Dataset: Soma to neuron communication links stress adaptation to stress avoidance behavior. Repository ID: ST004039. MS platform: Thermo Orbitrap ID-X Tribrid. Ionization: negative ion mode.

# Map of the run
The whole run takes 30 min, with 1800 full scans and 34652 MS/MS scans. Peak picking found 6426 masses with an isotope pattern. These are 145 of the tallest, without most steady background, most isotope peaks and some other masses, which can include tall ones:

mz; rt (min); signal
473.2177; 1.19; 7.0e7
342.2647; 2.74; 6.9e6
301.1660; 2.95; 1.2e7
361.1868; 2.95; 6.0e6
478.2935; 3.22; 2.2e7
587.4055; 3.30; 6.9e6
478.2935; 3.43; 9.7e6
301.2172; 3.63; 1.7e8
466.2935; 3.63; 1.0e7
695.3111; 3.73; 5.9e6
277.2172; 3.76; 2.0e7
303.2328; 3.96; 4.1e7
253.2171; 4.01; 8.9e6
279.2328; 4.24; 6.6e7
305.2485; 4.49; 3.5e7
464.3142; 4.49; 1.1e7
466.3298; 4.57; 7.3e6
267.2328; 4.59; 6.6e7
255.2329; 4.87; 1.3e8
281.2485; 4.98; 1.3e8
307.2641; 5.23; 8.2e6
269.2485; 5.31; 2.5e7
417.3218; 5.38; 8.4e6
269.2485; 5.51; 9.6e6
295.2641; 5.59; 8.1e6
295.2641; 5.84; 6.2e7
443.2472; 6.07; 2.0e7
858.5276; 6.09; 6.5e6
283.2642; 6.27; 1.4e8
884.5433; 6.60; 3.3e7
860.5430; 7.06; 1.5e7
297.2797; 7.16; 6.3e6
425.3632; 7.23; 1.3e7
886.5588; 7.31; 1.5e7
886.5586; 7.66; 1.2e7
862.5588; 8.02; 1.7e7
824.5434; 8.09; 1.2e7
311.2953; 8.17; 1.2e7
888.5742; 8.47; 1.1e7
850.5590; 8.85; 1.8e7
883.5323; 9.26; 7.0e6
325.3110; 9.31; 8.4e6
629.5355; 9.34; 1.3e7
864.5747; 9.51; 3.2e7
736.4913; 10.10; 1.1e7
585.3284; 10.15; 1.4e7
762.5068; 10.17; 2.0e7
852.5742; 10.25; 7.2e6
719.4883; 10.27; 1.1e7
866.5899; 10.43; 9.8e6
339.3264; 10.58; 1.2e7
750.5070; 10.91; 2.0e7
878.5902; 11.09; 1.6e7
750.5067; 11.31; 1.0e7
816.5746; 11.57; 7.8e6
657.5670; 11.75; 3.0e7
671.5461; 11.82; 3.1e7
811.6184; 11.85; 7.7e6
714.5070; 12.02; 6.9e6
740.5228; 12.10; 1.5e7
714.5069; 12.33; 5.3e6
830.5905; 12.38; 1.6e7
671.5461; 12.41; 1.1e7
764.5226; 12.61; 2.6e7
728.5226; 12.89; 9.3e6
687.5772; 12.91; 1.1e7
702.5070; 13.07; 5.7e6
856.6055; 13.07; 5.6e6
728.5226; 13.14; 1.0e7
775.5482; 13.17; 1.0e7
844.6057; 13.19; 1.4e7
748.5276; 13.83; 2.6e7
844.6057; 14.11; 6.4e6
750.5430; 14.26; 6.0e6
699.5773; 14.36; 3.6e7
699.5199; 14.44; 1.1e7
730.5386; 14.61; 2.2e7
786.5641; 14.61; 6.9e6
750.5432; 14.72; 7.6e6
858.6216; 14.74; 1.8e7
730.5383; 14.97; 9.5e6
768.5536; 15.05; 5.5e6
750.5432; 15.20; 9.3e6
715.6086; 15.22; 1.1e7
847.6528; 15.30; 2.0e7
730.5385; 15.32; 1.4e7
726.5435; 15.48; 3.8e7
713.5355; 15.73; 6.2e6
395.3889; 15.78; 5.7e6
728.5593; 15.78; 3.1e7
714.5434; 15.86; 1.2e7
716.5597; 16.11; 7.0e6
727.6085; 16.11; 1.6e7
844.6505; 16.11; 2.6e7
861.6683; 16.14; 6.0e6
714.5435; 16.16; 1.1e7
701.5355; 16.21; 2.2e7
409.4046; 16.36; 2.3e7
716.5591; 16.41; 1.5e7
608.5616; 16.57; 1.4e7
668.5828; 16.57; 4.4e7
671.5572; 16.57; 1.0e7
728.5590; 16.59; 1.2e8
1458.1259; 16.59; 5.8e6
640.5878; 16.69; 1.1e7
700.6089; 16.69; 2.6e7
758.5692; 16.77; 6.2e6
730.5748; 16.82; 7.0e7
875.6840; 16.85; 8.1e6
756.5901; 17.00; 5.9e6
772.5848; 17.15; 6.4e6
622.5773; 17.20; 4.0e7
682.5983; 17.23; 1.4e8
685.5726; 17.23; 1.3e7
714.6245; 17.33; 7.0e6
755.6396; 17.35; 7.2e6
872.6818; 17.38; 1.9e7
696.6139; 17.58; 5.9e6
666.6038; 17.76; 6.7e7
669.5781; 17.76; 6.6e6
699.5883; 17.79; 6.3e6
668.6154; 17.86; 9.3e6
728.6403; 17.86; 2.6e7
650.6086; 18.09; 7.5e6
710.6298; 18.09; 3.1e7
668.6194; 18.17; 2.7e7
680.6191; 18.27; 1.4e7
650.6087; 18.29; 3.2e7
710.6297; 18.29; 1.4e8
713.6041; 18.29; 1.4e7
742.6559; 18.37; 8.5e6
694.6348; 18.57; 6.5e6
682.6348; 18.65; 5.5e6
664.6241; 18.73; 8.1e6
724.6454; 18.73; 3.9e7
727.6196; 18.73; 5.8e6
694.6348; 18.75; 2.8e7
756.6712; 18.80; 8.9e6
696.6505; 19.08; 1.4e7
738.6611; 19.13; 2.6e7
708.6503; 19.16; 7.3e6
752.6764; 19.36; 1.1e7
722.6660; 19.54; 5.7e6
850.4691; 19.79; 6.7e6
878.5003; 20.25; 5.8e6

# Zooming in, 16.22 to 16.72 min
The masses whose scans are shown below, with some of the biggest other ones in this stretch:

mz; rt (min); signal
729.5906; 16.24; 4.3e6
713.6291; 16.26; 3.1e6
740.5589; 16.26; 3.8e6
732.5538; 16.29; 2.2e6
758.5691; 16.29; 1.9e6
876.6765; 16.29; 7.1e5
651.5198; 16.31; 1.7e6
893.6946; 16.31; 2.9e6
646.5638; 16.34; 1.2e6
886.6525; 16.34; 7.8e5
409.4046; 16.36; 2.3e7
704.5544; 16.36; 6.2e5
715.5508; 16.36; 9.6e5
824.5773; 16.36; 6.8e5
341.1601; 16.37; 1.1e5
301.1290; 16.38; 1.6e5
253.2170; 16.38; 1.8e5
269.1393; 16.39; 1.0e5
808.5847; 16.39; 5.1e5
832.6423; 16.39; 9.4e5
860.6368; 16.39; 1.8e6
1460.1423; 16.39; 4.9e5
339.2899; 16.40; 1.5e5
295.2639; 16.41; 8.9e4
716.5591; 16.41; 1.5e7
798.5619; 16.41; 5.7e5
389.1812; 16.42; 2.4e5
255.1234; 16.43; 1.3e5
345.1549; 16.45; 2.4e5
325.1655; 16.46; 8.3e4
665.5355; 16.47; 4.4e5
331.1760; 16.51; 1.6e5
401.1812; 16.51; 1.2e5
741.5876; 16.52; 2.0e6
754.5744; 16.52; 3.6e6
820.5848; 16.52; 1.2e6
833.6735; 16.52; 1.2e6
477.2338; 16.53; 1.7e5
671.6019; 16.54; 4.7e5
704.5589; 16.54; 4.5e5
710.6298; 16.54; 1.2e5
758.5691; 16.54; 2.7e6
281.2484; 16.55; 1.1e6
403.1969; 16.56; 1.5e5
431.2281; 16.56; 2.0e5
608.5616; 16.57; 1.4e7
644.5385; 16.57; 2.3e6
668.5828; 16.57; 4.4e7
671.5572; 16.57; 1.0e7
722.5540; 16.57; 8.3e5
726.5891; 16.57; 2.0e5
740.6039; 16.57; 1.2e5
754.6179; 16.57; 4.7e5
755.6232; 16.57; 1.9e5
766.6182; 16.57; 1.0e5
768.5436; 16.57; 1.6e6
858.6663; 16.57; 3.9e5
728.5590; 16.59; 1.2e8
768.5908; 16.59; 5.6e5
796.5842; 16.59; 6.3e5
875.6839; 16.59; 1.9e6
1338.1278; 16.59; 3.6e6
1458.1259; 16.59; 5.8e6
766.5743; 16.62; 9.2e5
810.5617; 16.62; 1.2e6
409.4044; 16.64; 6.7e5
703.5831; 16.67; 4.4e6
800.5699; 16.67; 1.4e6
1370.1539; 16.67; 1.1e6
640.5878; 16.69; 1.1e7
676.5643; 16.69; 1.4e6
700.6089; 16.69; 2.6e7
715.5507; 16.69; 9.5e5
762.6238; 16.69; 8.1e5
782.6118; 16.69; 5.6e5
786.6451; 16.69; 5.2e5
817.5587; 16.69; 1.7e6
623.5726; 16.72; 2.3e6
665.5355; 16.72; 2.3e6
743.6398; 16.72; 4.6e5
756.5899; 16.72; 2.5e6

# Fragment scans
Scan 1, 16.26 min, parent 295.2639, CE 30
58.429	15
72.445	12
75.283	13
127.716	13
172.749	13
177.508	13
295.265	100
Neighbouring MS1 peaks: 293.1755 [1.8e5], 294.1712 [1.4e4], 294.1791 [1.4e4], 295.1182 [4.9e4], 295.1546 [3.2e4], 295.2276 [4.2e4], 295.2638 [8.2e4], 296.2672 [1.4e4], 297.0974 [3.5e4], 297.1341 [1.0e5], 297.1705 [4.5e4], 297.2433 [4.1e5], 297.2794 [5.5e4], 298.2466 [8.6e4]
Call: Ion formula C19H35O2-; adduct and structure open. May be an in-source fragment. The spectrum may be mixed.

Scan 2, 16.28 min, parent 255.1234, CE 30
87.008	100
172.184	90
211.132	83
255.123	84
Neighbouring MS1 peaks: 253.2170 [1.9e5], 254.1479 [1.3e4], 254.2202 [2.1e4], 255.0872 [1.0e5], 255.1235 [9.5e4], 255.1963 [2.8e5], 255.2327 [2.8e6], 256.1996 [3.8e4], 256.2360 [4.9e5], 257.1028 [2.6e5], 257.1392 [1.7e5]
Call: Ion formula C13H19O5-; adduct and structure open. The spectrum may be mixed.

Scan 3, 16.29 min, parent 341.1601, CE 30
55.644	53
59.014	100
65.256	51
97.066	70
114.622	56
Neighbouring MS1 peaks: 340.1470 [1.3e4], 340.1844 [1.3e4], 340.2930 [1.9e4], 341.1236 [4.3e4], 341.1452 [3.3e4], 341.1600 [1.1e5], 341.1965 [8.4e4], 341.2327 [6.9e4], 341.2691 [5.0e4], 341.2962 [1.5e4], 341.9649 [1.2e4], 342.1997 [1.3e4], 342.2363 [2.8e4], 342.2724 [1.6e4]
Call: Ion formula C17H25O7-; adduct and structure open. Another ion of the same compound would help confirm this. Estimated probability 0.96. The spectrum may be mixed.

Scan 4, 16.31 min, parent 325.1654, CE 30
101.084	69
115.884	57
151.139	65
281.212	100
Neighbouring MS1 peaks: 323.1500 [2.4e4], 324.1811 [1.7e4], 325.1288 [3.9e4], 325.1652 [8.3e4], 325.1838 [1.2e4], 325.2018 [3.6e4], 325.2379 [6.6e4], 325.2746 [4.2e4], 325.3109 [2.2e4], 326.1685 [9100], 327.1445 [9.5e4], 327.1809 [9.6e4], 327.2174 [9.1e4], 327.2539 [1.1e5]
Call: Ion formula probably C17H25O6-. Another ion of the same compound would help confirm this. The spectrum may be mixed.

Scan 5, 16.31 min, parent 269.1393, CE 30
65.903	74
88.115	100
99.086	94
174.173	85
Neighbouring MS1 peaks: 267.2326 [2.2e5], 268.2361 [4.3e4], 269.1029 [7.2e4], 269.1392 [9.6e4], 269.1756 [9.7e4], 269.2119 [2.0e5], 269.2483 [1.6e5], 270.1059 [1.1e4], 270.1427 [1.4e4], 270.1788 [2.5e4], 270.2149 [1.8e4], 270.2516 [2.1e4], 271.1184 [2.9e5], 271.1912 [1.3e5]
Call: Ion formula probably C14H21O5-. A better scan would help confirm this. The spectrum may be mixed.

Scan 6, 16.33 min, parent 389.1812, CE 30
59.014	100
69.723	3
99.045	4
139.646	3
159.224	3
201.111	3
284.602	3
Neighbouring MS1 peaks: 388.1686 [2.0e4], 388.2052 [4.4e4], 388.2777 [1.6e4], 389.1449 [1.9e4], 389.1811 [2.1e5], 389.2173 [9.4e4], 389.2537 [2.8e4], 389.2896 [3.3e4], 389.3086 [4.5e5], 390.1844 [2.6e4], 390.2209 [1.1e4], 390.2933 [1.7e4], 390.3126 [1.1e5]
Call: Ion formula probably C18H29O9-. Estimated probability 0.85. The spectrum may be mixed.

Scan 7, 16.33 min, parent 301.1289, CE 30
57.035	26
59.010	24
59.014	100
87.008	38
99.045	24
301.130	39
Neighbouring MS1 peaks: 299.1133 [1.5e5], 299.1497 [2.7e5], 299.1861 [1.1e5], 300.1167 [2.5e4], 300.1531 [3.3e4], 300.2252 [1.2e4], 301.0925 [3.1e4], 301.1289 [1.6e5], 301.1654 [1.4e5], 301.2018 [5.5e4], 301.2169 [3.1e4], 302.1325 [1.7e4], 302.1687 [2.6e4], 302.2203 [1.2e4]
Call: Ion formula C14H21O7-; adduct and structure open. A better scan would help confirm this. Estimated probability 0.96. The spectrum may be mixed.

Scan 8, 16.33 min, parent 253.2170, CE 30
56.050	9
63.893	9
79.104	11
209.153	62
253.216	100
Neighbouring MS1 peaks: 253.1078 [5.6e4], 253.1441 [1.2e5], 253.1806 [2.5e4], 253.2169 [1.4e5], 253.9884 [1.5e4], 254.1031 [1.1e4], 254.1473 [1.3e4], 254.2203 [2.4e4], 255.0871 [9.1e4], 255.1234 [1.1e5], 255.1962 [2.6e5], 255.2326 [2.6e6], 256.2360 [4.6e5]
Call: Ion formula C16H29O2-; adduct and structure open. A better scan would help confirm this. The spectrum may be mixed.

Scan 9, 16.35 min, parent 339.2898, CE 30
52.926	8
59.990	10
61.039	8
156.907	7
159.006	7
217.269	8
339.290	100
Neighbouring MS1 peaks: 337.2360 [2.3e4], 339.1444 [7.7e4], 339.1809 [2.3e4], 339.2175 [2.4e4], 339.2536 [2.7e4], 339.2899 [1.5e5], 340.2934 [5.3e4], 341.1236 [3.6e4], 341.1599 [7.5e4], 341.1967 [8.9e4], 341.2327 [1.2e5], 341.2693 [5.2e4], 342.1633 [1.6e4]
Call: Ion formula probably C21H39O3-.

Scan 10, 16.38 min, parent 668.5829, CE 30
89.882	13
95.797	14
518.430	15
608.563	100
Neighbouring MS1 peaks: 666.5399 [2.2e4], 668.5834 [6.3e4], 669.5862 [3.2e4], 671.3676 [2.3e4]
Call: Precursor loses C2H4O2 to 608.563. Ion formula probably C40H78NO6-. Estimated probability 0.89. Class: Sphingolipids.

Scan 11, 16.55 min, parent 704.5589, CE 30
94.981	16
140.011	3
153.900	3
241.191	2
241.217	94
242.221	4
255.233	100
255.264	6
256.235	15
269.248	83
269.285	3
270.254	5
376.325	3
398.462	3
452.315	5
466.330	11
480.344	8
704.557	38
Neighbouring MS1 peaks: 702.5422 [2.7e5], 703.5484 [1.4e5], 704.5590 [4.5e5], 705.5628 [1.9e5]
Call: Assigned product ions: 466.330 C23H49NO6P-, 452.315 C22H47NO6P-, 269.248 C17H33O2-, 255.233 C16H31O2-, 241.217 C15H29O2-. Ion C39H79NO7P-, likely [M-H]- of C39H80NO7P; structure open. Estimated probability 0.96. Class: Glycerophospholipids.

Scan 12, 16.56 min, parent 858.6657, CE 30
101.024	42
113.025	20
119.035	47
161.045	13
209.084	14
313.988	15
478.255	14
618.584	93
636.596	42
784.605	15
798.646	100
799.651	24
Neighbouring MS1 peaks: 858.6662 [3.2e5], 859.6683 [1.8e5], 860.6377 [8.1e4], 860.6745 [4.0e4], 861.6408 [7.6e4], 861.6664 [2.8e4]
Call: Ion C48H92NO11-, likely [M+CH3COO]- of C46H89NO9; structure open. Estimated probability 0.96. Class: Fatty Acyls.

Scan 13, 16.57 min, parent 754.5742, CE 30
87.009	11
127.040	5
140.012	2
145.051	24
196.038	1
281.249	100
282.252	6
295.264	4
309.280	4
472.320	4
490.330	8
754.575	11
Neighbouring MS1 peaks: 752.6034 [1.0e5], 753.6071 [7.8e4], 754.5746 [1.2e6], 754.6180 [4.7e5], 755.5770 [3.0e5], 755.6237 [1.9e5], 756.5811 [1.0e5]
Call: Fragments: 490.330 C25H49NO6P-, 472.320 C25H47NO5P-, 281.249 C18H33O2-, 145.051 C6H9O4-, 127.040 C6H7O3-, 87.009 C3H3O3-. Ion formula C43H81NO7P-; adduct and structure open. Estimated probability 0.98. Class: Glycerophospholipids.

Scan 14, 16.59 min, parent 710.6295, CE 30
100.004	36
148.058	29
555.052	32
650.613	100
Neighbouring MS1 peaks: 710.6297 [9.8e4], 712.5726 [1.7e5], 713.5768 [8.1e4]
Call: Ion formula probably C43H84NO6-.

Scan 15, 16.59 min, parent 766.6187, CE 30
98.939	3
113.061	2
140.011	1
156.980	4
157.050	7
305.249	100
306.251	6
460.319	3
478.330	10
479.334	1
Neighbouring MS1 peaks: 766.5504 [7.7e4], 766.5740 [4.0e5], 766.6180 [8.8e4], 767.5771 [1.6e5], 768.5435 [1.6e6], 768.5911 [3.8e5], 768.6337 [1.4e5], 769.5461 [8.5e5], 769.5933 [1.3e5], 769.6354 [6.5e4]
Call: Peaks explained: 305.249 C20H33O2-, 157.050 C7H9O4-. Tentatively the lipid HexCer 39:2;O2 (C45H85NO8, [M-H]-). Estimated probability 0.62. The spectrum may be mixed.

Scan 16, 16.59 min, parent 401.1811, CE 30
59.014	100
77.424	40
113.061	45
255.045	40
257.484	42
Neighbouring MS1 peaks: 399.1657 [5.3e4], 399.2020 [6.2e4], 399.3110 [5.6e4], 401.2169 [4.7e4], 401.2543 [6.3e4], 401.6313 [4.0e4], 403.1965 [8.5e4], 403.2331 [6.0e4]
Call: Assigned ions: 113.061 C6H9O2-, 59.014 C2H3O2-. Ion formula C19H29O9-; adduct and structure open. Estimated probability 0.93.

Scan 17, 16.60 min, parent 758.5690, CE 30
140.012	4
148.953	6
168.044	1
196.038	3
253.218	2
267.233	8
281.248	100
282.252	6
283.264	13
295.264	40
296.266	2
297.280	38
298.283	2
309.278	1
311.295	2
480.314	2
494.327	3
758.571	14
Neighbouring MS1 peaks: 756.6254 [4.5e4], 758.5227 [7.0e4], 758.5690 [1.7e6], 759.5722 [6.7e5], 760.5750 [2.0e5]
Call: Fragments: 297.280 C19H37O2-, 295.264 C19H35O2-, 281.248 C18H33O2-. phosphatidylethanolamine; PE 37:1; C42H82NO8P; [M-H]-.

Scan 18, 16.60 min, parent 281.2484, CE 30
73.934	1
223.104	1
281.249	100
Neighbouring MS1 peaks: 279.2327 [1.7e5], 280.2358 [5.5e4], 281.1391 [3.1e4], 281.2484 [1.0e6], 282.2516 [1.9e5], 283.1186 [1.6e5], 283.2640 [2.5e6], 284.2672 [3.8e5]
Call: Ion formula probably C18H33O2-. A better scan would help confirm this.

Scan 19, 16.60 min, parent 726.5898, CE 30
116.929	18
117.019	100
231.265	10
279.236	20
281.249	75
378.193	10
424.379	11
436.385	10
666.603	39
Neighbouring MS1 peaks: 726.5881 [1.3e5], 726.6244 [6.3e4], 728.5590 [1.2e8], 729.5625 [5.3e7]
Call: Candidate ion formulas, none certain: C42H80NO8- 0.13.

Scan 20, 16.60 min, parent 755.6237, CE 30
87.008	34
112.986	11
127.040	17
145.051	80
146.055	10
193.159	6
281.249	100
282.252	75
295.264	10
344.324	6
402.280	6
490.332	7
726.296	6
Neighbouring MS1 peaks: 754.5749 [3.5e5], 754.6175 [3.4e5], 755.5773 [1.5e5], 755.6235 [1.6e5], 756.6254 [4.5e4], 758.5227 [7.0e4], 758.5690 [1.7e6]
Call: Unassigned.

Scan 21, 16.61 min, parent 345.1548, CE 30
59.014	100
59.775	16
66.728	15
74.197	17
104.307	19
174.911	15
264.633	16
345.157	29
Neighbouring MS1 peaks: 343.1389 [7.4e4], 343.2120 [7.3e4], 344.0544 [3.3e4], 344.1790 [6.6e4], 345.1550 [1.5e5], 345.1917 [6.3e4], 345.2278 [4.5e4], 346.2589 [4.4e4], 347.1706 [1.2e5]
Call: Ion formula C16H25O8-; adduct and structure open. A better scan would help confirm this. Estimated probability 0.95.

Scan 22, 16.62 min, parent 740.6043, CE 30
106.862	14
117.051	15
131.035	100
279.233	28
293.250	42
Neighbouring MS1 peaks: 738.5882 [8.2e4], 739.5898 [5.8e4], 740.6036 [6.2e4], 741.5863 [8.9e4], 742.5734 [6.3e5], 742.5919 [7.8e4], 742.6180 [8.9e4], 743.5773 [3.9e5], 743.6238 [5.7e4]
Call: Ion formula probably C43H82NO8-. Another ion of the same compound would help confirm this. Estimated probability 0.77.

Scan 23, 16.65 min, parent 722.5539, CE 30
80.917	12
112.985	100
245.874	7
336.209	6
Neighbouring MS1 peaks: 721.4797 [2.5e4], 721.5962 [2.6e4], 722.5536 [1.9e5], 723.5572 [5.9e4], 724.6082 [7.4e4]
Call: This mass peaks at the same time as that of scan 10, and the two masses fit one molecule, C38H75NO4, as [M+CH3COO]- there and [M+CF3COO]- here. Probably Cer 38:1;O3, C38H75NO4, as [M+CF3COO]-. Another ion of the same compound would help confirm this. Estimated probability 0.77.

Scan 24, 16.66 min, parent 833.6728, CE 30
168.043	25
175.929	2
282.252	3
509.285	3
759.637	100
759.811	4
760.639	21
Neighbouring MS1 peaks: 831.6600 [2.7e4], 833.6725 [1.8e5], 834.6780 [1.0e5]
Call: Probably SM 39:0;O2, C44H91N2O6P, as [M+CH3COO]-. Estimated probability 0.71.

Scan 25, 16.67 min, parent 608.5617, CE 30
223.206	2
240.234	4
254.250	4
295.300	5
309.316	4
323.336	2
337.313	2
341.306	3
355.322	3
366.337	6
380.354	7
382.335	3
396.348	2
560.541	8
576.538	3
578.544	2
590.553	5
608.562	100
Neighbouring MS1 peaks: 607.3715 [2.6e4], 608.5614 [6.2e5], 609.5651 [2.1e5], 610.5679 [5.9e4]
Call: Comes out with scan 23, and the two masses fit one molecule, C38H75NO4, as [M+CF3COO]- there and [M-H]- here. Probably Cer 38:1;O3, C38H75NO4, as [M-H]-. Estimated probability 0.81.

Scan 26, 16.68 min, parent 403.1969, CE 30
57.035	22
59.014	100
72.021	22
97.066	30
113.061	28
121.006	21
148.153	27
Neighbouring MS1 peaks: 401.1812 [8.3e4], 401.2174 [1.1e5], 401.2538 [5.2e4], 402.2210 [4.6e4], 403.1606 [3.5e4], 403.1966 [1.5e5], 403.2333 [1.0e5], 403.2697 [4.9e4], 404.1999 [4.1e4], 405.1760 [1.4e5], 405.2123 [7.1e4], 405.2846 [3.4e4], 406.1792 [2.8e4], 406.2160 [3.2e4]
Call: Assigned ions: 113.061 C6H9O2-, 97.066 C6H9O-, 59.014 C2H3O2-, 57.035 C3H5O-. Ion formula C19H31O9-; adduct and structure open. Estimated probability 0.99.

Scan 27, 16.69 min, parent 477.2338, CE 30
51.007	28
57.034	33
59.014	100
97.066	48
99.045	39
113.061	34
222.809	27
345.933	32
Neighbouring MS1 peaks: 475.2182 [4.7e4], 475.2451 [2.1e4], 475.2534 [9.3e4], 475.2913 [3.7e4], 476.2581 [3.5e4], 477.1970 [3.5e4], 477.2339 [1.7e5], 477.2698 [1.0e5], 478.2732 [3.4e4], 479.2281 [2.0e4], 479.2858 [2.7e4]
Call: Fragments: 113.061 C6H9O2-, 99.045 C5H7O2-, 97.066 C6H9O-, 59.014 C2H3O2-, 57.034 C3H5O-. Ion formula probably C22H37O11-. Estimated probability 0.68.

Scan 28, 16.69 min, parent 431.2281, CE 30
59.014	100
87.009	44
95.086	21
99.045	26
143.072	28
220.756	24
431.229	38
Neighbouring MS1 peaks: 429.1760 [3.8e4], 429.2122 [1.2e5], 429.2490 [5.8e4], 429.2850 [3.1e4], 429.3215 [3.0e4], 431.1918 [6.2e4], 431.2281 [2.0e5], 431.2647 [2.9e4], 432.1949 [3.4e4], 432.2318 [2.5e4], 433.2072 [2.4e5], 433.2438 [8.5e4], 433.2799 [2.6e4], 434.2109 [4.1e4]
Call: Ion formula C21H35O9-; adduct and structure open. Estimated probability 0.95.

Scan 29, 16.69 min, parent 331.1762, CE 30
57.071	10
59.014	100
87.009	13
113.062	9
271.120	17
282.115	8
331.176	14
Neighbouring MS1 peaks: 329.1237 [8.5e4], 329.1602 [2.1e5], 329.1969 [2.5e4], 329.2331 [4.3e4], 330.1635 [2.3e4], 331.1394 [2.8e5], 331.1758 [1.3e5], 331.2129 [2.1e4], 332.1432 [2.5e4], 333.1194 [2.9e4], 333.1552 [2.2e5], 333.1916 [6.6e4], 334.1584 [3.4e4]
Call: Fragments: 113.062 C6H9O2-, 87.009 C3H3O3-, 59.014 C2H3O2-, 57.071 C4H9-. Ion formula C16H27O7-; adduct and structure open. Estimated probability 0.98.

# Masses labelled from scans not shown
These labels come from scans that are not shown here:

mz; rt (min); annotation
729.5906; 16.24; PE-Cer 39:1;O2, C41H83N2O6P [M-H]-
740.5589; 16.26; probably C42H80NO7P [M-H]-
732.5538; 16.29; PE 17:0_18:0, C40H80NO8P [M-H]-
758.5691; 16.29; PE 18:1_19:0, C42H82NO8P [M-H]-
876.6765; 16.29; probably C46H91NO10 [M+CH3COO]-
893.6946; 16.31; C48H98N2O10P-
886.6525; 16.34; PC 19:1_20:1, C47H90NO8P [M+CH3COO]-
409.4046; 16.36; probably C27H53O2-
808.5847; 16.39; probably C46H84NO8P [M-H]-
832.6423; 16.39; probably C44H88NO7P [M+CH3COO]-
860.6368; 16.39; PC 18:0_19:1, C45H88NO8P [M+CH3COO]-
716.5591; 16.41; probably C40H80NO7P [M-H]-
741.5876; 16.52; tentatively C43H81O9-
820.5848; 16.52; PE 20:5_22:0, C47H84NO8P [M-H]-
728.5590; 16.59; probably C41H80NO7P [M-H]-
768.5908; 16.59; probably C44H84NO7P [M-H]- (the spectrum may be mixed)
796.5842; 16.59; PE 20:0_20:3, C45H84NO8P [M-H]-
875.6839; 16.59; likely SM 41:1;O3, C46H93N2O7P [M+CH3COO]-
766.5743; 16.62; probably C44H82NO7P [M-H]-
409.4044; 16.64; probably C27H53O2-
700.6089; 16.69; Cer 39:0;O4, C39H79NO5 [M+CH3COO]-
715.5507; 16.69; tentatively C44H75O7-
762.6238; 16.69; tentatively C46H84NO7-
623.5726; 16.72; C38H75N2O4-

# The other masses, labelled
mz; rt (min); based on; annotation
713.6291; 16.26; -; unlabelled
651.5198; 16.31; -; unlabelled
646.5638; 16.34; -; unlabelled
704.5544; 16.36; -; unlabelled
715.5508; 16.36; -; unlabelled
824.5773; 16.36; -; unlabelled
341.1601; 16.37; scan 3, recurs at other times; probably C17H25O7- (the spectrum may be mixed) (perhaps background, or a peak's tail)
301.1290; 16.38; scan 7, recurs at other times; probably C14H21O7- (the spectrum may be mixed) (perhaps background, or a peak's tail)
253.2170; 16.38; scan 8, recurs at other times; probably C16H29O2- (the spectrum may be mixed) (perhaps background, or a peak's tail)
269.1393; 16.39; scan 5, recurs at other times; tentatively C14H21O5- (the spectrum may be mixed) (perhaps background, or a peak's tail)
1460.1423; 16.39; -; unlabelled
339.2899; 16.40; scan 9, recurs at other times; tentatively C21H39O3- (perhaps background, or a peak's tail)
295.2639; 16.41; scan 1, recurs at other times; probably C19H35O2- (the spectrum may be mixed) (perhaps background, or a peak's tail)
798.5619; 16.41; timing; probably [M-H+CH3COONa]- of the molecule that gives 716.5591 (C40H80NO7P)
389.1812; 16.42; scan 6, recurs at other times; tentatively C18H29O9- (the spectrum may be mixed) (perhaps background, or a peak's tail)
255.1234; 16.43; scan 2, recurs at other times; probably C13H19O5- (the spectrum may be mixed) (perhaps background, or a peak's tail)
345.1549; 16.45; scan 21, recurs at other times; probably C16H25O8- (perhaps background, or a peak's tail)
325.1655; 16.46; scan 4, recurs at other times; tentatively C17H25O6- (the spectrum may be mixed) (perhaps background, or a peak's tail)
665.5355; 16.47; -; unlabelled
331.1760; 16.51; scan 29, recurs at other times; C16H27O7- (perhaps background, or a peak's tail)
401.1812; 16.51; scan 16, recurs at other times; C19H29O9- (perhaps background, or a peak's tail)
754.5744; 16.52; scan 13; C43H81NO7P-
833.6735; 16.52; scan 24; likely SM 39:0;O2, C44H91N2O6P [M+CH3COO]-
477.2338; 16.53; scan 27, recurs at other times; tentatively C22H37O11- (perhaps background, or a peak's tail)
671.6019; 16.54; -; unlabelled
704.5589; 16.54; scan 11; probably C39H80NO7P [M-H]-
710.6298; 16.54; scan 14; tentatively C43H84NO6-
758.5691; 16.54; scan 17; PE 37:1, C42H82NO8P [M-H]-
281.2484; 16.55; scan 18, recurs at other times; tentatively C18H33O2- (perhaps background, or a peak's tail)
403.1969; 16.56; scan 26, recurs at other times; C19H31O9- (perhaps background, or a peak's tail)
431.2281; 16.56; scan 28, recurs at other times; C21H35O9- (perhaps background, or a peak's tail)
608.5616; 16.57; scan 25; likely Cer 38:1;O3, C38H75NO4 [M-H]-
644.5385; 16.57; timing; probably [M+Cl]- of the molecule that gives 608.5616 (likely Cer 38:1;O3)
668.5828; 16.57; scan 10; tentatively C40H78NO6-
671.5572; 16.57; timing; probably [M+NO3]- of the molecule that gives 608.5616 (likely Cer 38:1;O3)
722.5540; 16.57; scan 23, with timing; probably [M+CF3COO]- of the molecule that gives 608.5616 (likely Cer 38:1;O3)
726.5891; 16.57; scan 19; unlabelled
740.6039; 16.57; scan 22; tentatively C43H82NO8-
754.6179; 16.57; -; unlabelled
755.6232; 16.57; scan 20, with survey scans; probably an isotope peak of 754.6179
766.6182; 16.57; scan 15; tentatively HexCer 39:2;O2, C45H85NO8 [M-H]- (the spectrum may be mixed)
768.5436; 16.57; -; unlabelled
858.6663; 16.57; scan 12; probably C46H89NO9 [M+CH3COO]-
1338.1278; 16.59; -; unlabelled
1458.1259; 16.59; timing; probably [2M-H]- of the molecule that gives 728.5590 (C41H80NO7P)
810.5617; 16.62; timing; probably [M-H+CH3COONa]- of the molecule that gives 728.5590 (C41H80NO7P)
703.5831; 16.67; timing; probably [M+NO3]- of the molecule that gives 700.6089 (Cer 39:0;O4)
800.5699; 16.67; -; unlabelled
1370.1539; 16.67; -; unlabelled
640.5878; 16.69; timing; probably [M-H]- of the molecule that gives 700.6089 (Cer 39:0;O4)
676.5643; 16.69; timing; probably [M+Cl]- of the molecule that gives 700.6089 (Cer 39:0;O4)
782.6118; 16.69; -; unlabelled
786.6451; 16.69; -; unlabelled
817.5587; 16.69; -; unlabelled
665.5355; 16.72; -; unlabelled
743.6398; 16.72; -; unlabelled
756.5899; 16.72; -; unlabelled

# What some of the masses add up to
- At 16.41 min, 2 masses probably come from one molecule, C40H80NO7P: 716.5591 [M-H]- and 798.5619 [M-H+CH3COONa]-.
- At 16.57 min, 4 masses probably come from one molecule, likely Cer 38:1;O3 (C38H75NO4): 608.5616 [M-H]-, 644.5385 [M+Cl]-, 671.5572 [M+NO3]- and 722.5540 [M+CF3COO]-.
- At 16.59 min, 3 masses probably come from one molecule, C41H80NO7P: 728.5590 [M-H]-, 810.5617 [M-H+CH3COONa]- and 1458.1259 [2M-H]-.
- At 16.69 min, 4 masses probably come from one molecule, Cer 39:0;O4 (C39H79NO5): 700.6089 [M+CH3COO]-, 640.5878 [M-H]-, 676.5643 [M+Cl]- and 703.5831 [M+NO3]-.